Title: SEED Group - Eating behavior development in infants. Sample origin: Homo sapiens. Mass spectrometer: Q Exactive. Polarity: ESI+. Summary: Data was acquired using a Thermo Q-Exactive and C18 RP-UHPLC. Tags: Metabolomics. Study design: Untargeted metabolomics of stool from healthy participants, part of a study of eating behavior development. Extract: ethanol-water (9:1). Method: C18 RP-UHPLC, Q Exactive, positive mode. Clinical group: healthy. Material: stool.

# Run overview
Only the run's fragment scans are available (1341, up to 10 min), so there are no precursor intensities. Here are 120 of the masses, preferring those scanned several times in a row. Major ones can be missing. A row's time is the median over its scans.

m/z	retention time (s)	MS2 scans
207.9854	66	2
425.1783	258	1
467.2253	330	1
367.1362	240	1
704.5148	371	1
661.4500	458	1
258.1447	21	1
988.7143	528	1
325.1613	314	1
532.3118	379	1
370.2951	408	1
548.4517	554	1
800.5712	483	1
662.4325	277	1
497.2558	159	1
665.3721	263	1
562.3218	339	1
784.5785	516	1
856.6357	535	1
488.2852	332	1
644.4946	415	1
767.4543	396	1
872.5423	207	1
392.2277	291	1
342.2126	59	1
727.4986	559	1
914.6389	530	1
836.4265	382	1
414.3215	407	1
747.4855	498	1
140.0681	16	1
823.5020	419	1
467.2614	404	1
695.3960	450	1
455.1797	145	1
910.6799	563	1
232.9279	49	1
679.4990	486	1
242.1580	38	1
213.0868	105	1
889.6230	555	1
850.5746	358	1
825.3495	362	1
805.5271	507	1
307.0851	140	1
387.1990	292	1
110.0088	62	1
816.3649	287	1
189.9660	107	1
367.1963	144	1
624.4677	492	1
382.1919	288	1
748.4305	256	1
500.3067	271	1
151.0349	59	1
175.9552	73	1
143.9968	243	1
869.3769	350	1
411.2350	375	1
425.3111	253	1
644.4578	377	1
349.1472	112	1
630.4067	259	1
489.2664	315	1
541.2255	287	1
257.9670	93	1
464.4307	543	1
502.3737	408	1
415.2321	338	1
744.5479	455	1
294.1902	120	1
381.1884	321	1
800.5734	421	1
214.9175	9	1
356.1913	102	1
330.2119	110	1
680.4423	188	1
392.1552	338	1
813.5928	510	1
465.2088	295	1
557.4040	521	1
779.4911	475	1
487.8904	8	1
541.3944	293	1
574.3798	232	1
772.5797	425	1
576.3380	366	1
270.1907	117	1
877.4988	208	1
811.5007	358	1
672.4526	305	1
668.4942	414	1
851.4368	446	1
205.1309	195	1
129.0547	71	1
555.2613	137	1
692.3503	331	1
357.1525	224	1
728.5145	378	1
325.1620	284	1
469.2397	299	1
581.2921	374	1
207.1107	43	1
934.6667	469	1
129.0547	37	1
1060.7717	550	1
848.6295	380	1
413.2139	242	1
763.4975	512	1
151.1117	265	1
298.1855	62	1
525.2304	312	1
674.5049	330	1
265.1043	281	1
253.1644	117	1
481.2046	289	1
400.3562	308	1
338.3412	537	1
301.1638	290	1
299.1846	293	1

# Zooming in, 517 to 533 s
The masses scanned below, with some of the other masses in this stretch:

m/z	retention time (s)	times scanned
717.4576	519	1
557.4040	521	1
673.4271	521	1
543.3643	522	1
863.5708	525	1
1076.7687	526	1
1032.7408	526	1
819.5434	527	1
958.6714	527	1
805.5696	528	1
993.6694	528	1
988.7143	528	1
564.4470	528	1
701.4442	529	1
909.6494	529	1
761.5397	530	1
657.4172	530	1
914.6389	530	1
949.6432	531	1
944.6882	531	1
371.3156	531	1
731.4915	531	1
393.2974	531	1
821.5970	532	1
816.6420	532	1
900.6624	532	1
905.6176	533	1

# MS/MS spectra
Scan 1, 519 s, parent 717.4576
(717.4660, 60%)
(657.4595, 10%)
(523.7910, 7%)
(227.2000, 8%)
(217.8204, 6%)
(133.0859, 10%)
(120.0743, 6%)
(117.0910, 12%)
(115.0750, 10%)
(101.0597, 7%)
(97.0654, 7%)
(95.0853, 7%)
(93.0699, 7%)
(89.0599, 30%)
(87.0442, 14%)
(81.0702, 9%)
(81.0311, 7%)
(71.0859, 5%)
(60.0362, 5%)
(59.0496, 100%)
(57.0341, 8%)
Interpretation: Low-mass fragments fit 89.0599 C4H9O2+, 87.0442 C4H7O2+, 81.0702 C6H9+, 59.0496 C3H7O+, 57.0341 C3H5O+. Often a marker: 89.0599 (polyethylene glycol unit); isomers are possible. Ranked ion formulas (unconfirmed): C41H65O10+, score 0.52. If right, neutral C41H64O10, [M+H]+. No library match.

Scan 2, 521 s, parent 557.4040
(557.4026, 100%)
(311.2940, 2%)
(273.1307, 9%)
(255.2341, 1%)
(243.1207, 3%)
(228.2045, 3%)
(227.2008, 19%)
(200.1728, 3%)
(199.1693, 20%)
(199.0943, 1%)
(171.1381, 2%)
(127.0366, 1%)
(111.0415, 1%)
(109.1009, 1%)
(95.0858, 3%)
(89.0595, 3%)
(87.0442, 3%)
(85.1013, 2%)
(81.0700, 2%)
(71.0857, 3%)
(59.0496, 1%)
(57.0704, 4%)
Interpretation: Low-mass fragments fit 95.0858 C7H11+, 89.0595 C4H9O2+, 87.0442 C4H7O2+, 71.0857 C5H11+, 57.0704 C4H9+. Formula: undetermined. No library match.

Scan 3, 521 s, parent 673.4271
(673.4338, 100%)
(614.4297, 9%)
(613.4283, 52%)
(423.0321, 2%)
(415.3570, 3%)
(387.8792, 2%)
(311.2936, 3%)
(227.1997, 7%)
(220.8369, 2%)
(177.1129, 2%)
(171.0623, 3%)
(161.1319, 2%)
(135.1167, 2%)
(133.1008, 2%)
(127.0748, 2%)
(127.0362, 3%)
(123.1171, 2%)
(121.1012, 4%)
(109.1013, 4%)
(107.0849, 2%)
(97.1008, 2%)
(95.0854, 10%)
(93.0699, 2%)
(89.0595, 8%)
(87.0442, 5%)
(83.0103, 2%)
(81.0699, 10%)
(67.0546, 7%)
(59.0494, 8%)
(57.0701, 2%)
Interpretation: Low-mass fragments fit 95.0854 C7H11+, 89.0595 C4H9O2+, 81.0699 C6H9+, 67.0546 C5H7+, 59.0494 C3H7O+. Often a marker: 89.0595 (polyethylene glycol unit); isomers are possible. Ranked ion formulas (unconfirmed): C37H62NaO9+, score 0.13. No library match.

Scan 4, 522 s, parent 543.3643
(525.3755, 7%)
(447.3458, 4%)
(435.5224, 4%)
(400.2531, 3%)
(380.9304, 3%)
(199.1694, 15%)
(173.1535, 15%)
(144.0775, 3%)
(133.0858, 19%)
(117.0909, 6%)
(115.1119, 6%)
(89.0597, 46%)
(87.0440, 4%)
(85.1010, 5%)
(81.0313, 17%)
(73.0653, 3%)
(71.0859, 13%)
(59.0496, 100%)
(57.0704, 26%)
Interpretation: Low-mass fragments fit 115.1119 C7H15O+, 89.0597 C4H9O2+, 71.0859 C5H11+, 59.0496 C3H7O+, 57.0704 C4H9+. Often a marker: 89.0597 (polyethylene glycol unit); isomers are possible. Formula: undetermined. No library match.

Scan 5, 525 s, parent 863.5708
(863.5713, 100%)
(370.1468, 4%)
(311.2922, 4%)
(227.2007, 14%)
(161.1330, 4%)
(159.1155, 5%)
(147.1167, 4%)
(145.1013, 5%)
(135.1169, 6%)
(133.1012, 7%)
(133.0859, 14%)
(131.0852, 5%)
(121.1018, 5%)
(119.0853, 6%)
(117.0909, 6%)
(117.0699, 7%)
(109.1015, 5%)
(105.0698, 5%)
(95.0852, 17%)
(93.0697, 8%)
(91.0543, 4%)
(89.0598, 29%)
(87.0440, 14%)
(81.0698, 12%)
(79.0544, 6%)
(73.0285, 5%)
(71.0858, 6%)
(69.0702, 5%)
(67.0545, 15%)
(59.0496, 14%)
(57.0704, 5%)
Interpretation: Low-mass fragments fit 95.0852 C7H11+, 89.0598 C4H9O2+, 87.0440 C4H7O2+, 67.0545 C5H7+, 59.0496 C3H7O+. Often a marker: 89.0598 (polyethylene glycol unit); isomers are possible. Formula: undetermined. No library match.

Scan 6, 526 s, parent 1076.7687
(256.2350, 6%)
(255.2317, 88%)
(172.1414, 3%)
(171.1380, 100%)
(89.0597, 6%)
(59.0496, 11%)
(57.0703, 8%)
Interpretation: Low-mass fragments fit 89.0597 C4H9O2+, 59.0496 C3H7O+, 57.0703 C4H9+. Formula: undetermined. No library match.

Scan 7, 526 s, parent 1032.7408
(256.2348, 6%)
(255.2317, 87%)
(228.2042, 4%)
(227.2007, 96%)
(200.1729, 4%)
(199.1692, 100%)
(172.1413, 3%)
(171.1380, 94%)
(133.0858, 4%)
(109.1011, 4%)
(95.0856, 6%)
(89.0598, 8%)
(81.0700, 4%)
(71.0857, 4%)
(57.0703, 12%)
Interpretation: Low-mass fragments fit 95.0856 C7H11+, 89.0598 C4H9O2+, 57.0703 C4H9+. Formula: undetermined. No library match.

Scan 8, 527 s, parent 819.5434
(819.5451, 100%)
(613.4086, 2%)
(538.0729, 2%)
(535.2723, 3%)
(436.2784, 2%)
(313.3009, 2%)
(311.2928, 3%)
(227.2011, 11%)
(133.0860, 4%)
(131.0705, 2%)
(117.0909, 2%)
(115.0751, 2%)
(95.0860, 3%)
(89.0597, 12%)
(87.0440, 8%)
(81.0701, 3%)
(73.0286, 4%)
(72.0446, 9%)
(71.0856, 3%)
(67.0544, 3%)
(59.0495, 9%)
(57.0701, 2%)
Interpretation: Low-mass fragments fit 89.0597 C4H9O2+, 87.0440 C4H7O2+, 73.0286 C3H5O2+, 72.0446 C3H6NO+, 59.0495 C3H7O+. Often a marker: 89.0597 (polyethylene glycol unit); isomers are possible. Formula: undetermined. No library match.

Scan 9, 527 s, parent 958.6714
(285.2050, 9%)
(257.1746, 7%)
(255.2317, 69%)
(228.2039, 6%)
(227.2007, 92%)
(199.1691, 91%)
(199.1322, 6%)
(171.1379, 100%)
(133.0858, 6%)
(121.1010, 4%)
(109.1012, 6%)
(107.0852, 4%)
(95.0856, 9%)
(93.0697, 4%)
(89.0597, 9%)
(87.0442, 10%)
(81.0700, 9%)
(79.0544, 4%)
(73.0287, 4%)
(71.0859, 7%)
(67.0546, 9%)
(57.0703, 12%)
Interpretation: Low-mass fragments fit 95.0856 C7H11+, 87.0442 C4H7O2+, 81.0700 C6H9+, 67.0546 C5H7+, 57.0703 C4H9+. Formula: undetermined. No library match.

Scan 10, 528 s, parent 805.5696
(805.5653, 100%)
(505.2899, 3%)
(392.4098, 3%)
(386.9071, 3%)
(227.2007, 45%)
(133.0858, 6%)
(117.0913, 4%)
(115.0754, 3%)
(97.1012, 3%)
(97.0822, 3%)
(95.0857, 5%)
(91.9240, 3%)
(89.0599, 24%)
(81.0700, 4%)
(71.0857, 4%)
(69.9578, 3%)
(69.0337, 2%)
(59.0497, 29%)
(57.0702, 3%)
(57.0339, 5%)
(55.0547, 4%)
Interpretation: Low-mass fragments fit 117.0913 C6H13O2+, 95.0857 C7H11+, 89.0599 C4H9O2+, 59.0497 C3H7O+, 57.0339 C3H5O+. Often a marker: 89.0599 (polyethylene glycol unit); isomers are possible. Formula: undetermined. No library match.

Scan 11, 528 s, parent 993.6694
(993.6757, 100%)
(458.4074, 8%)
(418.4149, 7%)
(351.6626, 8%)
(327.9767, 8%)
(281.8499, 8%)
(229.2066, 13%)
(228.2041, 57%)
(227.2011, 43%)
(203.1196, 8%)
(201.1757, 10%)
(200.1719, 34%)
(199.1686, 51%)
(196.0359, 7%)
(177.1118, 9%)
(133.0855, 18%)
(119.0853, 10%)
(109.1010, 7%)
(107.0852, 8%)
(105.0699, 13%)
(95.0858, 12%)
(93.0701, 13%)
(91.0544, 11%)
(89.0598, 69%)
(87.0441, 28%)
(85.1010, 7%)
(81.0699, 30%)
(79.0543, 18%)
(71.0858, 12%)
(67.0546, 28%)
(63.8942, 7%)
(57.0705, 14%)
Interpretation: Likely formula C50H98O17 ([M+Na]+, ion C50H98NaO17+). This ion alone may not settle the call. (p = 0.70)

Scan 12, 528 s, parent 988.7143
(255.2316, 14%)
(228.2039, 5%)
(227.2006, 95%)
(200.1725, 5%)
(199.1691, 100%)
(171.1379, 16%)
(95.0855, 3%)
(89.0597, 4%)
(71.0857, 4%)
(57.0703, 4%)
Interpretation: Comes out with scan 11, and together they fit one molecule, C50H98O17, as [M+Na]+ there and [M+NH4]+ here. The ion is then C50H102NO17+.
Possible structures for C50H98O17 [M+NH4]+ (probability): CCCCCCCCCCCC(=O)OCCOCCOCCOCCOCCOCCOCCOCCOCCOCCOCCOCCOCCOCCOC(=O)CCCCCCCCC (in silico): 16%; something else: 84%

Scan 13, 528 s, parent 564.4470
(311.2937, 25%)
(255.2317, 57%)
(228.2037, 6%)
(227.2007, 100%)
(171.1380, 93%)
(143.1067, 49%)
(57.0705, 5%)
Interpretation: Tentatively CCCCCCCCCCCC(=O)OCCOCCOCCOCCOCCOC(=O)CCCCCCC or a related isomer (C30H58O8, [M+NH4]+). (p = 0.51).
Possible structures for C30H58O8 [M+NH4]+ (probability): CCCCCCCCCCCC(=O)OCCOCCOCCOCCOCCOC(=O)CCCCCCC: 40%; CCCCCCCCCCCC(=O)OCCOCCOCCOCCOCCOC(=O)C(CC)CCCC: 13%; CCCCCCCCCCCCCC(=O)OCCOCCOCCOCCOCCOC(=O)CCCCC (in silico): 4%; something else: 43%

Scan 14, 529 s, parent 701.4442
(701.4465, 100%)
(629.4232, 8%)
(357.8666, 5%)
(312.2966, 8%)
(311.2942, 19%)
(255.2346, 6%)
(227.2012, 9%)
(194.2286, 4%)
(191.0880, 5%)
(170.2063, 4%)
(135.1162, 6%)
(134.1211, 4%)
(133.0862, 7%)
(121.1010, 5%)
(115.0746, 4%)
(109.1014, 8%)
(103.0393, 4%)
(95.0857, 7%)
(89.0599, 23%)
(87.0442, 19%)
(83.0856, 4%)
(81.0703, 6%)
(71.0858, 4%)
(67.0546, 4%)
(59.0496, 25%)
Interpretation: Low-mass fragments fit 109.1014 C8H13+, 95.0857 C7H11+, 89.0599 C4H9O2+, 87.0442 C4H7O2+, 59.0496 C3H7O+. Often a marker: 89.0599 (polyethylene glycol unit); isomers are possible. Formula: undetermined. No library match.

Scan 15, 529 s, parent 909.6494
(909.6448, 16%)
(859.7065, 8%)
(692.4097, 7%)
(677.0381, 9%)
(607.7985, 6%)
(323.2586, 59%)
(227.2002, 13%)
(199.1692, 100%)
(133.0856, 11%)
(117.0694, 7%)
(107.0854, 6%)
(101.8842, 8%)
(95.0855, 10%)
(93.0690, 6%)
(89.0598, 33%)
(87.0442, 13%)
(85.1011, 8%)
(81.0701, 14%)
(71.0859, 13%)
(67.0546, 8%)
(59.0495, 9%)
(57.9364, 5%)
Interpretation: Likely formula C46H94O15 ([M+Na]+, ion C46H94NaO15+). This ion alone may not settle the call. (p = 0.88)

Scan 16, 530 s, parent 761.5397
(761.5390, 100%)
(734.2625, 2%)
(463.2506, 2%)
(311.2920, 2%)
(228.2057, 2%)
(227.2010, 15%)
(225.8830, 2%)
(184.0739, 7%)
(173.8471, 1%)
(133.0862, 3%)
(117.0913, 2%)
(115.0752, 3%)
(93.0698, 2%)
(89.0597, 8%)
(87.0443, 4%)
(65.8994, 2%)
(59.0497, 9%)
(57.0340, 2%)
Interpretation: Low-mass fragments fit 117.0913 C6H13O2+, 89.0597 C4H9O2+, 87.0443 C4H7O2+, 59.0497 C3H7O+, 57.0340 C3H5O+. Often a marker: 89.0597 (polyethylene glycol unit); isomers are possible. Formula: undetermined. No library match.

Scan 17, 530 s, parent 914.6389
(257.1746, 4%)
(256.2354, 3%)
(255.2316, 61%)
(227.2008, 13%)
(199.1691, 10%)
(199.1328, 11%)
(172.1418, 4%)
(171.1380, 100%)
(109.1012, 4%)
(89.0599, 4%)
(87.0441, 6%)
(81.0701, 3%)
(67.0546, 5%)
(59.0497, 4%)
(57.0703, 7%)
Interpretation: Low-mass fragments fit 87.0441 C4H7O2+, 57.0703 C4H9+. Formula: undetermined. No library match.

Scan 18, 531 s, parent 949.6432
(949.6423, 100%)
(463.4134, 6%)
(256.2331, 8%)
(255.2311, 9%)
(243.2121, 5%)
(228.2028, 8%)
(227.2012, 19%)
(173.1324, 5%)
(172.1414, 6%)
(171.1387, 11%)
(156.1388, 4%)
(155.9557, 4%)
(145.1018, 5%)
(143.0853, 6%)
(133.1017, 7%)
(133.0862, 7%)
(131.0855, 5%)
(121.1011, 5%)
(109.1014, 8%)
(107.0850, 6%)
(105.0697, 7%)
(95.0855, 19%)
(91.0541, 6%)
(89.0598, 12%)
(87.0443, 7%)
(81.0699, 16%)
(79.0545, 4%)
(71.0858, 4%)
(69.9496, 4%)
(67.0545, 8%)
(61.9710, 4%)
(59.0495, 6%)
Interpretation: Likely formula C48H94O16 ([M+Na]+, ion C48H94NaO16+). This ion alone may not settle the call. (p = 0.82)

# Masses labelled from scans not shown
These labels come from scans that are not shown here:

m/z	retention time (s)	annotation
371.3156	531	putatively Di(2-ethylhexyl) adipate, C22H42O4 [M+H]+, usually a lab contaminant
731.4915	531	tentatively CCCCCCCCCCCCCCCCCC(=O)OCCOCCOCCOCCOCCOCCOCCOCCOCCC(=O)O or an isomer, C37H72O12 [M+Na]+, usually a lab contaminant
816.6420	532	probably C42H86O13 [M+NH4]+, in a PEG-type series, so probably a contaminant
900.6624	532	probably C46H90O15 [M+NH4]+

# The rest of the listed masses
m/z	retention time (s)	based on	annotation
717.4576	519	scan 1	unassigned
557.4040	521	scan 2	unassigned
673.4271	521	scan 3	unassigned
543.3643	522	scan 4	unassigned
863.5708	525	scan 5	unassigned
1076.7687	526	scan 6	unassigned
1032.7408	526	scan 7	unassigned
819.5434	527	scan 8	unassigned
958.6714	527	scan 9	unassigned
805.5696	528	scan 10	unassigned
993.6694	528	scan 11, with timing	probably [M+Na]+ of the molecule that gives 988.7143 (C50H98O17)
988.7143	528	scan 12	probably C50H98O17 [M+NH4]+
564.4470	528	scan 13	tentatively CCCCCCCCCCCC(=O)OCCOCCOCCOCCOCCOC(=O)CCCCCCC or an isomer, C30H58O8 [M+NH4]+, usually a lab contaminant
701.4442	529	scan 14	unassigned
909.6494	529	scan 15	probably C46H94O15 [M+Na]+
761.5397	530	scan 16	unassigned
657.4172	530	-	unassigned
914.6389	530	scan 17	unassigned
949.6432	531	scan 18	probably C48H94O16 [M+Na]+
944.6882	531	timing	probably [M+NH4]+ of the molecule that gives 949.6432 (C48H94O16)
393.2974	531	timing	probably [M+Na]+ of the molecule that gives 371.3156 (putatively Di(2-ethylhexyl) adipate), usually a lab contaminant
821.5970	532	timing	probably [M+Na]+ of the molecule that gives 816.6420 (C42H86O13), in a PEG-type series, so probably a contaminant
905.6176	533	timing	probably [M+Na]+ of the molecule that gives 900.6624 (C46H90O15)

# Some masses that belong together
- At 528 s, 2 masses probably come from one molecule, C50H98O17: 988.7143 [M+NH4]+ and 993.6694 [M+Na]+.
- At 531 s, 2 masses probably come from one molecule, C48H94O16: 949.6432 [M+Na]+ and 944.6882 [M+NH4]+.
- At 531 s, 2 masses probably come from one molecule, putatively Di(2-ethylhexyl) adipate (C22H42O4), usually a lab contaminant: 371.3156 [M+H]+ and 393.2974 [M+Na]+.
- At 532 s, 2 masses probably come from one molecule, C42H86O13, in a PEG-type series, so probably a contaminant: 816.6420 [M+NH4]+ and 821.5970 [M+Na]+.
- At 532 s, 2 masses probably come from one molecule, C46H90O15: 900.6624 [M+NH4]+ and 905.6176 [M+Na]+.